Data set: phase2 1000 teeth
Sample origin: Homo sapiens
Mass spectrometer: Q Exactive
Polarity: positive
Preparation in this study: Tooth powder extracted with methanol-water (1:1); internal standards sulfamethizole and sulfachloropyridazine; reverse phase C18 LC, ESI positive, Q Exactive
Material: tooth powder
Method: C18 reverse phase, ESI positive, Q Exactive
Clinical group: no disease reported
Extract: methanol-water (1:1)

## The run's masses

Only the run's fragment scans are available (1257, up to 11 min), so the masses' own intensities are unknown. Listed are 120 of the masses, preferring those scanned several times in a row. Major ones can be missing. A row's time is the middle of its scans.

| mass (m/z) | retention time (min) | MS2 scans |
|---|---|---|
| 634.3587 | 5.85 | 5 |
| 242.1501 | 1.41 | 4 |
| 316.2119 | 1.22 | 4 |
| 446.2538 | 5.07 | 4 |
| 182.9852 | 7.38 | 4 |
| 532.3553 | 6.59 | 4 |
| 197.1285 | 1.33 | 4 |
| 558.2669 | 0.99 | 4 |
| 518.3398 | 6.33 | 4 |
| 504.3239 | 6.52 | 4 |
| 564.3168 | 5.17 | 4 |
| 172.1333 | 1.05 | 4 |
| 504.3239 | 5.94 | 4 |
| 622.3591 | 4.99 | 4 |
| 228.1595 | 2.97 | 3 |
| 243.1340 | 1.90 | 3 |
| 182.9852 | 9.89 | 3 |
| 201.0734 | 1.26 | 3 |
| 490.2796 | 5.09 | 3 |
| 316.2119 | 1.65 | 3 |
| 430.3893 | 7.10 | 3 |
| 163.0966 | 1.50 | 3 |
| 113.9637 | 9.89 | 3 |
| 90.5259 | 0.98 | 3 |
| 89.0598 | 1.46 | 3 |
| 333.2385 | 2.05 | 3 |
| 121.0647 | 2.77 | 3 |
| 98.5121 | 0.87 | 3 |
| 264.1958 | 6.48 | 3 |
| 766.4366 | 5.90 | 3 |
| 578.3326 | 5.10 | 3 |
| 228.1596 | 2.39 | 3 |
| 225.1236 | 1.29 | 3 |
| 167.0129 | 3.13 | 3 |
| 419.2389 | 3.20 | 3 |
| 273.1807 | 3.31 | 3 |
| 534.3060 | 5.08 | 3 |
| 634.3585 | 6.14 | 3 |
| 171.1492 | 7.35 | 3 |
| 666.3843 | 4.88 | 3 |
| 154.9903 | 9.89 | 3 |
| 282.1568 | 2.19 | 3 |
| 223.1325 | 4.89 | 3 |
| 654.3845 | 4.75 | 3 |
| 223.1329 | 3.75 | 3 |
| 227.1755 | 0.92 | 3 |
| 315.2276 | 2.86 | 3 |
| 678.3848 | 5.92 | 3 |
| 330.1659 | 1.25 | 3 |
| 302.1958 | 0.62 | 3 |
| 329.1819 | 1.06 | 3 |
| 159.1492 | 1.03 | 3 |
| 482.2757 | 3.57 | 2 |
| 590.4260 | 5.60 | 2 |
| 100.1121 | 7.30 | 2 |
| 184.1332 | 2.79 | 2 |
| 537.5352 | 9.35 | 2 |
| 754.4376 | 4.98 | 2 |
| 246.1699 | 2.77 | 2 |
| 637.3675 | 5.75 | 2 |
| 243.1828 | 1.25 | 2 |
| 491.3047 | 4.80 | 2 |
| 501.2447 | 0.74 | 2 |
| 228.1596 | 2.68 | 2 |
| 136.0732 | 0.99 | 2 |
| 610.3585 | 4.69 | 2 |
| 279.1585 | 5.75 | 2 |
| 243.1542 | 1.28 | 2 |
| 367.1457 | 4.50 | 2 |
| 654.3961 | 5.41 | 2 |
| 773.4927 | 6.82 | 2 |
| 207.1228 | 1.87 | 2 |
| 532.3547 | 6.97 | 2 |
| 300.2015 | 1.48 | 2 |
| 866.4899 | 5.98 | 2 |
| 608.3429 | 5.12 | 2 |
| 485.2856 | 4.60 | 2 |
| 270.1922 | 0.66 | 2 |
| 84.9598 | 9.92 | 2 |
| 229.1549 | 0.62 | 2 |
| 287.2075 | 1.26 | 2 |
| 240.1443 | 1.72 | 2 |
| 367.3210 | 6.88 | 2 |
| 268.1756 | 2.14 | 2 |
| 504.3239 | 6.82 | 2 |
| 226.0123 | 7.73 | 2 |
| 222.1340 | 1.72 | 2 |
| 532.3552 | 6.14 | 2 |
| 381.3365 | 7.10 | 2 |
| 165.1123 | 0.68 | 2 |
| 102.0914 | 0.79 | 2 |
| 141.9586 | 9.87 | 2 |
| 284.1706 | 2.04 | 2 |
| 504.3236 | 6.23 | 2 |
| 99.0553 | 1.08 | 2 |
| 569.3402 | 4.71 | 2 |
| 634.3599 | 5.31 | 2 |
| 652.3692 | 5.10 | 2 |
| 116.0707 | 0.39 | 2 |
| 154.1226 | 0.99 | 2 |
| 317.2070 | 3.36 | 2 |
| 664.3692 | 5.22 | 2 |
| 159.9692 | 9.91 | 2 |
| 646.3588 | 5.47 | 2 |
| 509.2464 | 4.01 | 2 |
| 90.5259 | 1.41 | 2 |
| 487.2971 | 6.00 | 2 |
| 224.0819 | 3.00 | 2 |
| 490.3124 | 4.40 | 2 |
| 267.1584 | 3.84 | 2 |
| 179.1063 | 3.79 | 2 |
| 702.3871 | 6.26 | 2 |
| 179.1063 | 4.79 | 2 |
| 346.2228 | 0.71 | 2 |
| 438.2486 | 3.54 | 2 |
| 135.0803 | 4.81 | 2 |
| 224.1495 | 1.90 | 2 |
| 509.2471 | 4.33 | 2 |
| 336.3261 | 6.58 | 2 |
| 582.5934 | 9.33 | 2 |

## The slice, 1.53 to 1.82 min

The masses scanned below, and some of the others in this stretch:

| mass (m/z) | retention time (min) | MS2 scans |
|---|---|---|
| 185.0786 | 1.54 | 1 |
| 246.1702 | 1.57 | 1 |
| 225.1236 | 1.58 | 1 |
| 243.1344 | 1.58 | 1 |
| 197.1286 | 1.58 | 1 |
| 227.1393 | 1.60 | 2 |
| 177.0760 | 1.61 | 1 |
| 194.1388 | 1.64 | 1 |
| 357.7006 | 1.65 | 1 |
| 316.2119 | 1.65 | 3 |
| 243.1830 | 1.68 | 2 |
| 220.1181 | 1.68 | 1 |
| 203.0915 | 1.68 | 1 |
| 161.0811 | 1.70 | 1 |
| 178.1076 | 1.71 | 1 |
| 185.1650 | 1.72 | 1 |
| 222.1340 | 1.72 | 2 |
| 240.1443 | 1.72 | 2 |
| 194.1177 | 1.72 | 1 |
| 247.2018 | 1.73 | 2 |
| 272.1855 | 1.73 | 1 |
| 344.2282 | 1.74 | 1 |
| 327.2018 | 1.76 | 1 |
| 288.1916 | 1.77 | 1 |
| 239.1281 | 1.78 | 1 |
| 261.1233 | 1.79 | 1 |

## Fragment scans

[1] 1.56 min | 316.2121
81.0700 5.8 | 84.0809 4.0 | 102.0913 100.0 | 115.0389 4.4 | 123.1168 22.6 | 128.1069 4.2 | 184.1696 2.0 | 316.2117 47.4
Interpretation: C16H30NO5+; most likely C16H29NO5 as [M+H]+. No structure assigned.
Peak formulas, by exact mass:
81.0700: C6H9+
102.0913: C5H12NO+
115.0389: C5H7O3+
123.1168: C9H15+ loss of C7H15NO5
128.1069: C7H14NO+ loss of C9H16O4
316.2117: C16H30NO5+ (precursor)
Structure candidates for C16H29NO5 [M+H]+, most likely first:
COC(=O)CCC(=O)OCCN1C(C)(C)CC(O)CC1(C)C: 11%
CC1(C)CC(OC(=O)CCCC(=O)O)CC(C)(C)N1CCO (in silico): 3%
COC(=O)CCC(=O)OC1CC(C)(C)N(CCO)C(C)(C)C1 (in silico): 3%
none of these: 83%

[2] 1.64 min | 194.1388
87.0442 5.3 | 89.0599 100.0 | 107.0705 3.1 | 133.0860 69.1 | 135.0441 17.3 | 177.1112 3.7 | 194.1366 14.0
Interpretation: Ion formula C8H20NO4+; adduct and structure open.
Peak formulas, by exact mass:
87.0442: C4H7O2+
89.0599: C4H9O2+ loss of C4H11NO2
133.0860: C6H13O3+ loss of C2H7NO
194.1366: C8H20NO4+ (precursor)

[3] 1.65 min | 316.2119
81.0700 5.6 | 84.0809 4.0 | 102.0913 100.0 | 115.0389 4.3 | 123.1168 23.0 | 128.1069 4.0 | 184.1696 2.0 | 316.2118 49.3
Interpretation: C16H30NO5+; most likely C16H29NO5 as [M+H]+. No structure assigned.
Peak formulas, by exact mass:
81.0700: C6H9+
102.0913: C5H12NO+
115.0389: C5H7O3+
123.1168: C9H15+ loss of C7H15NO5
316.2118: C16H30NO5+ (precursor)
Structure candidates for C16H29NO5 [M+H]+, most likely first:
COC(=O)CCC(=O)OCCN1C(C)(C)CC(O)CC1(C)C: 11%
CC1(C)CC(OC(=O)CCCC(=O)O)CC(C)(C)N1CCO (in silico): 3%
COC(=O)CCC(=O)OC1CC(C)(C)N(CCO)C(C)(C)C1 (in silico): 3%
none of these: 83%

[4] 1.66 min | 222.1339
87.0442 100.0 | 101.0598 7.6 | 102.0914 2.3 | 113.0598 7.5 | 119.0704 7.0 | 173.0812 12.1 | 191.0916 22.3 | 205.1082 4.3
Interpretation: Ion formula C9H20NO5+; adduct and structure open.
Peak formulas, by exact mass:
87.0442: C4H7O2+ loss of C5H13NO3
101.0598: C5H9O2+ loss of C4H11NO3
113.0598: C6H9O2+
119.0704: C5H11O3+ loss of C4H9NO2
173.0812: C8H13O4+
191.0916: C8H15O5+ loss of CH5N
205.1082: C9H17O5+ loss of NH3

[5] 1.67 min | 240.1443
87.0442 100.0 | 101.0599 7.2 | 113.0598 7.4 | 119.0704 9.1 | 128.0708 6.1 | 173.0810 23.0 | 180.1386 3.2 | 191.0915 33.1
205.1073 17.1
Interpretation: Ion formula C9H22NO6+; adduct and structure open.
Peak formulas, by exact mass:
87.0442: C4H7O2+
101.0599: C5H9O2+
113.0598: C6H9O2+
119.0704: C5H11O3+ loss of C4H11NO3
173.0810: C8H13O4+
191.0915: C8H15O5+
205.1073: C9H17O5+ loss of H2O + NH3

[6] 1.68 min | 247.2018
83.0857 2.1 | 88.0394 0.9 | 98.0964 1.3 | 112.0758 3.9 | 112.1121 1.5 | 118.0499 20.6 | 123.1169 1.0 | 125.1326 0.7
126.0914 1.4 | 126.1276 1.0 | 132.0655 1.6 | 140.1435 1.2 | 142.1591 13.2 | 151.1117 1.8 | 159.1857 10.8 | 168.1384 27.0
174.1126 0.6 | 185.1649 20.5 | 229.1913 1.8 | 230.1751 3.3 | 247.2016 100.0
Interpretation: C12H27N2O3+; most likely C12H26N2O3 as [M+H]+. No structure assigned. Class: Carboxylic acids and derivatives.
Peak formulas, by exact mass:
83.0857: C6H11+ loss of C6H16N2O3
98.0964: C6H12N+ loss of C6H15NO3
112.0758: C6H10NO+
112.1121: C7H14N+ loss of C5H13NO3
118.0499: C4H8NO3+ loss of C8H19N
126.0914: C7H12NO+
132.0655: C5H10NO3+ loss of C7H17N
140.1435: C9H18N+ loss of C3H9NO3
142.1591: C9H20N+ loss of C3H7NO3
151.1117: C10H15O+
159.1857: C9H23N2+ loss of C3H4O3
168.1384: C10H18NO+
185.1649: C10H21N2O+ loss of C2H6O2
229.1913: C12H25N2O2+ loss of H2O
230.1751: C12H24NO3+ loss of NH3
247.2016: C12H27N2O3+ (precursor)
Structure candidates for C12H26N2O3 [M+H]+, most likely first:
NCCCCCCCCCNC(=O)OCCO (in silico): 13%
none of these: 87%

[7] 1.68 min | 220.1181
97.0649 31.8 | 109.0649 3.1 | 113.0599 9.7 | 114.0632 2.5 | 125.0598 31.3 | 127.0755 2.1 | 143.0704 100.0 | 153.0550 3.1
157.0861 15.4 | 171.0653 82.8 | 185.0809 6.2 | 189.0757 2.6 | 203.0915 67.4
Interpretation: C9H18NO5+; most likely C9H14O5 as [M+NH4]+. No structure assigned.
Peak formulas, by exact mass:
97.0649: C6H9O+ loss of C3H9NO4
113.0599: C6H9O2+ loss of C3H9NO3
125.0598: C7H9O2+
143.0704: C7H11O3+ loss of C2H7NO2
157.0861: C8H13O3+ loss of CH5NO2
171.0653: C8H11O4+
185.0809: C9H13O4+ loss of H2O + NH3
203.0915: C9H15O5+ loss of NH3

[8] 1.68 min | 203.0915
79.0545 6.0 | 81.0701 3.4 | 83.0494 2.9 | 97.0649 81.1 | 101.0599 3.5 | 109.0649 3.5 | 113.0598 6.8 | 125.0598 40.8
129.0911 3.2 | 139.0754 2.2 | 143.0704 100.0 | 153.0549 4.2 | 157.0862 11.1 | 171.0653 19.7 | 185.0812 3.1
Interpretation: Appears at about the same time as scan 7, and the two masses fit one molecule, C9H14O5, as [M+NH4]+ there and [M+H]+ here. The ion is then C9H15O5+.
Peak formulas, by exact mass:
79.0545: C6H7+ loss of C3H8O5
97.0649: C6H9O+ loss of C3H6O4
113.0598: C6H9O2+ loss of C3H6O3
125.0598: C7H9O2+ loss of C2H6O3
143.0704: C7H11O3+ loss of C2H4O2
153.0549: C8H9O3+
157.0862: C8H13O3+ loss of CH2O2
171.0653: C8H11O4+ loss of CH4O

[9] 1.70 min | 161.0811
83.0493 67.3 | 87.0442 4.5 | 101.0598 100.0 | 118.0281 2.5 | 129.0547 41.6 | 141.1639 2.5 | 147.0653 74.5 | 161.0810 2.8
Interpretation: C7H13O4+; most likely C7H12O4 as [M+H]+. No structure assigned.
Peak formulas, by exact mass:
83.0493: C5H7O+ loss of C2H6O3
87.0442: C4H7O2+ loss of C3H6O2
101.0598: C5H9O2+ loss of C2H4O2
129.0547: C6H9O3+ loss of CH4O
147.0653: C6H11O4+ loss of CH2
161.0810: C7H13O4+ (precursor)
Structure candidates for C7H12O4 [M+H]+, most likely first:
Methyl hexanedioate, COC(=O)CCCCC(=O)O: 48%
none of these: 52%

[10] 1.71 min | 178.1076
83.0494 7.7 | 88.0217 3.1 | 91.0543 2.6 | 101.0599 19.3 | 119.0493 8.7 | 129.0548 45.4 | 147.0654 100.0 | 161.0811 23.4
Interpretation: Elutes with scan 9, and together they fit one molecule, C7H12O4, as [M+H]+ there and [M+NH4]+ here. That would make the ion C7H16NO4+.
Peak formulas, by exact mass:
83.0494: C5H7O+
101.0599: C5H9O2+ loss of C2H7NO2
129.0548: C6H9O3+
147.0654: C6H11O4+ loss of CH5N
161.0811: C7H13O4+ loss of NH3

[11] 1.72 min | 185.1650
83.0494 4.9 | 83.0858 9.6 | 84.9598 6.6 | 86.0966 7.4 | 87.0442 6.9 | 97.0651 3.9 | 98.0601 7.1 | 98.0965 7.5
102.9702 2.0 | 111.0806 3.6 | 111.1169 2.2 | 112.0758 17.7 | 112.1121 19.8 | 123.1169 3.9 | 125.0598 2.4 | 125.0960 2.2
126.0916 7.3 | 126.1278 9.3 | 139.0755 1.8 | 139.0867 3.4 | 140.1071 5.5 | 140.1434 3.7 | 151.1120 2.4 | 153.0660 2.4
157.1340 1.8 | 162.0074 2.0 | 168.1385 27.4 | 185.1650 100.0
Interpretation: Ion formula C10H21N2O+; adduct and structure open.
Peak formulas, by exact mass:
83.0494: C5H7O+ loss of C5H14N2
83.0858: C6H11+ loss of C4H10N2O
86.0966: C5H12N+ loss of C5H9NO
97.0651: C6H9O+ loss of C4H12N2
98.0601: C5H8NO+ loss of C5H13N
98.0965: C6H12N+ loss of C4H9NO
111.0806: C7H11O+ loss of C3H10N2
111.1169: C8H15+ loss of C2H6N2O
112.0758: C6H10NO+ loss of C4H11N
112.1121: C7H14N+ loss of C3H7NO
123.1169: C9H15+ loss of CH6N2O
125.0960: C8H13O+ loss of C2H8N2
126.0916: C7H12NO+ loss of C3H9N
126.1278: C8H16N+ loss of C2H5NO
140.1071: C8H14NO+ loss of C2H7N
140.1434: C9H18N+ loss of CH3NO
157.1340: C8H17N2O+ loss of C2H4
168.1385: C10H18NO+ loss of NH3
185.1650: C10H21N2O+ (precursor)

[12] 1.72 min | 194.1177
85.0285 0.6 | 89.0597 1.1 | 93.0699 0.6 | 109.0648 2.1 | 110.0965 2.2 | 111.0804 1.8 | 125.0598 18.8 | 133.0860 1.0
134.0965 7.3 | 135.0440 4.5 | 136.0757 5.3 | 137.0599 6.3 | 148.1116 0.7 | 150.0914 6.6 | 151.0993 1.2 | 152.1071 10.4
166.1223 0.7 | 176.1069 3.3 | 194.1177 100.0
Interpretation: C11H16NO2+; most likely C11H15NO2 as [M+H]+. No structure assigned.
Peak formulas, by exact mass:
109.0648: C7H9O+ loss of C4H7NO
110.0965: C7H12N+ loss of C4H4O2
111.0804: C7H11O+ loss of C4H5NO
125.0598: C7H9O2+ loss of C4H7N
134.0965: C9H12N+ loss of C2H4O2
135.0440: C8H7O2+ loss of C3H9N
136.0757: C8H10NO+ loss of C3H6O
137.0599: C8H9O2+ loss of C3H7N
150.0914: C9H12NO+ loss of C2H4O
152.1071: C9H14NO+ loss of C2H2O
176.1069: C11H14NO+ loss of H2O
194.1177: C11H16NO2+ (precursor)
Structure candidates for C11H15NO2 [M+H]+, most likely first:
CC(=O)C1=C(C)NC(C)=C(C(C)=O)C1: 31%
4-acetyl-6-(1-aminoethylidene)-3-methylcyclohex-2-en-1-one, CC(=O)C1CC(=C(C)N)C(=O)C=C1C: 3%
1-(5-acetyl-4,6-dimethyl-1,4-dihydropyridin-3-yl)ethanone, CC(=O)C1=CNC(C)=C(C(C)=O)C1C: 3%
none of these: 63%

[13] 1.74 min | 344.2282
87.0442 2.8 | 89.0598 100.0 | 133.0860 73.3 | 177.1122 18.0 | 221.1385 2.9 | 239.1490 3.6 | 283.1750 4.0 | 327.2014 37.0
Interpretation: heptaethylene glycol, OCCOCCOCCOCCOCCOCCOCCO; C14H30O8, [M+NH4]+. No standard was run.
Peak formulas, by exact mass:
89.0598: C4H9O2+ (piece *CCOCCO)
133.0860: C6H13O3+ (piece *CCOCCOCCO)
177.1122: C8H17O4+ (piece *CCOCCOCCOCCO)
327.2014: C14H31O8+ loss of NH3
Structure candidates for C14H30O8 [M+NH4]+, most likely first:
heptaethylene glycol, OCCOCCOCCOCCOCCOCCOCCO: 96%
none of these: 4%

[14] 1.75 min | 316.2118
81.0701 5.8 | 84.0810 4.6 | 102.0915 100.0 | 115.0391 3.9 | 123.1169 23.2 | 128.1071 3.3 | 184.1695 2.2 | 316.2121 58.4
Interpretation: C16H30NO5+; most likely C16H29NO5 as [M+H]+. No structure assigned. Class: Fatty Acyls.
Peak formulas, by exact mass:
81.0701: C6H9+
84.0810: C5H10N+
102.0915: C5H12NO+
123.1169: C9H15+ loss of C7H15NO5
316.2121: C16H30NO5+ (precursor)
Structure candidates for C16H29NO5 [M+H]+, most likely first:
COC(=O)CCC(=O)OCCN1C(C)(C)CC(O)CC1(C)C: 11%
CC1(C)CC(OC(=O)CCCC(=O)O)CC(C)(C)N1CCO (in silico): 3%
COC(=O)CCC(=O)OC1CC(C)(C)N(CCO)C(C)(C)C1 (in silico): 3%
none of these: 83%

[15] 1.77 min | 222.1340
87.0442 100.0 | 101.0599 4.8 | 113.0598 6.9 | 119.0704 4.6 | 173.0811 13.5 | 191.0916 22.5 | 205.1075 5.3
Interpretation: Ion formula C9H20NO5+; adduct and structure open.
Peak formulas, by exact mass:
87.0442: C4H7O2+ loss of C5H13NO3
101.0599: C5H9O2+ loss of C4H11NO3
113.0598: C6H9O2+
119.0704: C5H11O3+ loss of C4H9NO2
173.0811: C8H13O4+
191.0916: C8H15O5+ loss of CH5N
205.1075: C9H17O5+ loss of NH3

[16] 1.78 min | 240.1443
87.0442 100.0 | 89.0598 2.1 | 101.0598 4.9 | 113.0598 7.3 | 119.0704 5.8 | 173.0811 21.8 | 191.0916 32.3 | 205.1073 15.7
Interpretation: Ion formula C9H22NO6+; adduct and structure open.
Peak formulas, by exact mass:
87.0442: C4H7O2+
101.0598: C5H9O2+
113.0598: C6H9O2+
119.0704: C5H11O3+ loss of C4H11NO3
173.0811: C8H13O4+
191.0916: C8H15O5+
205.1073: C9H17O5+ loss of H2O + NH3

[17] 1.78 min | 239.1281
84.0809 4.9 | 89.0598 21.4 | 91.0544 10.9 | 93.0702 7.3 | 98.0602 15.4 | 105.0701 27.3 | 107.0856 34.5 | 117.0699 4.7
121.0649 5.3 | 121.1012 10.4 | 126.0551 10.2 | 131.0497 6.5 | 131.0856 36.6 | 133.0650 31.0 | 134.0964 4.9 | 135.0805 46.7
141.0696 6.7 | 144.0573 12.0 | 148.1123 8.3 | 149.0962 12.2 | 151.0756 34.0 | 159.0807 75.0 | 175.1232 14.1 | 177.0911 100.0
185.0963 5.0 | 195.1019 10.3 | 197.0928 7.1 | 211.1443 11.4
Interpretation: C13H19O4+; most likely C13H18O4 as [M+H]+. No structure assigned.
Peak formulas, by exact mass:
89.0598: C4H9O2+ loss of C9H10O2
91.0544: C7H7+ loss of C6H12O4
93.0702: C7H9+ loss of C6H10O4
105.0701: C8H9+ loss of C5H10O4
107.0856: C8H11+ loss of C5H8O4
117.0699: C9H9+ loss of C4H10O4
121.0649: C8H9O+ loss of C5H10O3
121.1012: C9H13+ loss of C4H6O4
131.0497: C9H7O+
131.0856: C10H11+ loss of C3H8O4
133.0650: C9H9O+ loss of C4H10O3
135.0805: C9H11O+ loss of C4H8O3
141.0696: C11H9+
144.0573: C10H8O+•
149.0962: C10H13O+ loss of C3H6O3
151.0756: C9H11O2+ loss of C4H8O2
159.0807: C11H11O+
177.0911: C11H13O2+ loss of C2H6O2
185.0963: C13H13O+ loss of 3 H2O
195.1019: C11H15O3+ loss of C2H4O
Structure candidates for C13H18O4 [M+H]+, most likely first:
CC(=O)Cc1ccc(OCCOCCO)cc1 (in silico): 12%
none of these: 88%

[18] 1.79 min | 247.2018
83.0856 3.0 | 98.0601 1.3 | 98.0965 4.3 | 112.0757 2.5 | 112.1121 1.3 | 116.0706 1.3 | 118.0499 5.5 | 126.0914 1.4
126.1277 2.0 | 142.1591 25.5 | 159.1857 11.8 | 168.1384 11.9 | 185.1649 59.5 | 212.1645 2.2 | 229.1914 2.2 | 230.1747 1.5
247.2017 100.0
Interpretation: C12H27N2O3+; most likely C12H26N2O3 as [M+H]+. No structure assigned.
Peak formulas, by exact mass:
83.0856: C6H11+ loss of C6H16N2O3
98.0965: C6H12N+ loss of C6H15NO3
112.0757: C6H10NO+
118.0499: C4H8NO3+ loss of C8H19N
142.1591: C9H20N+ loss of C3H7NO3
159.1857: C9H23N2+ loss of C3H4O3
168.1384: C10H18NO+
185.1649: C10H21N2O+ loss of C2H6O2
247.2017: C12H27N2O3+ (precursor)
Structure candidates for C12H26N2O3 [M+H]+, most likely first:
NCCCCCCCCCNC(=O)OCCO (in silico): 13%
none of these: 87%

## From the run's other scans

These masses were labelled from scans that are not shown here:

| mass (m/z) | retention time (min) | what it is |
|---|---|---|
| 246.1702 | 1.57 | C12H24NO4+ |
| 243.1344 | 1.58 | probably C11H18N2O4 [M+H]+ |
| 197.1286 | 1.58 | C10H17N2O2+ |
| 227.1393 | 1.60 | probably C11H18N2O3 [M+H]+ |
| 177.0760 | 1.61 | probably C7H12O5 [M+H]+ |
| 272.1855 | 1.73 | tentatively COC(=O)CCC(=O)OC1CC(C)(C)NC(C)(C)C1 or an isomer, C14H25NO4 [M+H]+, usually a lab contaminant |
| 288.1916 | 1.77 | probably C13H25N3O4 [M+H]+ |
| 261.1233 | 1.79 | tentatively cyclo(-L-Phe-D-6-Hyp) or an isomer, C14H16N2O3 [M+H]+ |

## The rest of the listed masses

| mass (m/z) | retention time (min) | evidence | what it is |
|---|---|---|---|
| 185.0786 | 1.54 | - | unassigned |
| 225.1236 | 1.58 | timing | probably [M+H-H2O]+ of the molecule that gives 243.1344 (C11H18N2O4) |
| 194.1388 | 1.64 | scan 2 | C8H20NO4+ |
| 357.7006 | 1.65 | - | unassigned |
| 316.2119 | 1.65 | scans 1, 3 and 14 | probably C16H29NO5 [M+H]+ |
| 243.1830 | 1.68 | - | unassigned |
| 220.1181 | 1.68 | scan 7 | probably C9H14O5 [M+NH4]+ |
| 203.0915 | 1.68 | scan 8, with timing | probably [M+H]+ of the molecule that gives 220.1181 (C9H14O5) |
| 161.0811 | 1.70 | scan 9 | probably C7H12O4 [M+H]+ |
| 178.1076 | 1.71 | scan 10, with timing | probably [M+NH4]+ of the molecule that gives 161.0811 (C7H12O4) |
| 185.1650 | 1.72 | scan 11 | C10H21N2O+ |
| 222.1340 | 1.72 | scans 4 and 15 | C9H20NO5+ |
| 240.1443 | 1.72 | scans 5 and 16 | C9H22NO6+ |
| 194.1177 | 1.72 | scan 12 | probably C11H15NO2 [M+H]+ |
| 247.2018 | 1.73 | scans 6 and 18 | probably C12H26N2O3 [M+H]+ |
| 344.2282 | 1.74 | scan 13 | heptaethylene glycol, C14H30O8 [M+NH4]+, usually a lab contaminant |
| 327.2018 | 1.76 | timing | probably [M+H]+ of the molecule that gives 344.2282 (heptaethylene glycol), usually a lab contaminant |
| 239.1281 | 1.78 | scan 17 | probably C13H18O4 [M+H]+ |

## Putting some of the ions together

- At 1.58 min, 2 masses probably come from one molecule, C11H18N2O4: 243.1344 [M+H]+ and 225.1236 [M+H-H2O]+.
- At 1.68 min, 2 masses probably come from one molecule, C9H14O5: 220.1181 [M+NH4]+ and 203.0915 [M+H]+.
- At 1.70 min, 2 masses probably come from one molecule, C7H12O4: 161.0811 [M+H]+ and 178.1076 [M+NH4]+.
- At 1.74 min, 2 masses probably come from one molecule, heptaethylene glycol (C14H30O8), usually a lab contaminant: 344.2282 [M+NH4]+ and 327.2018 [M+H]+.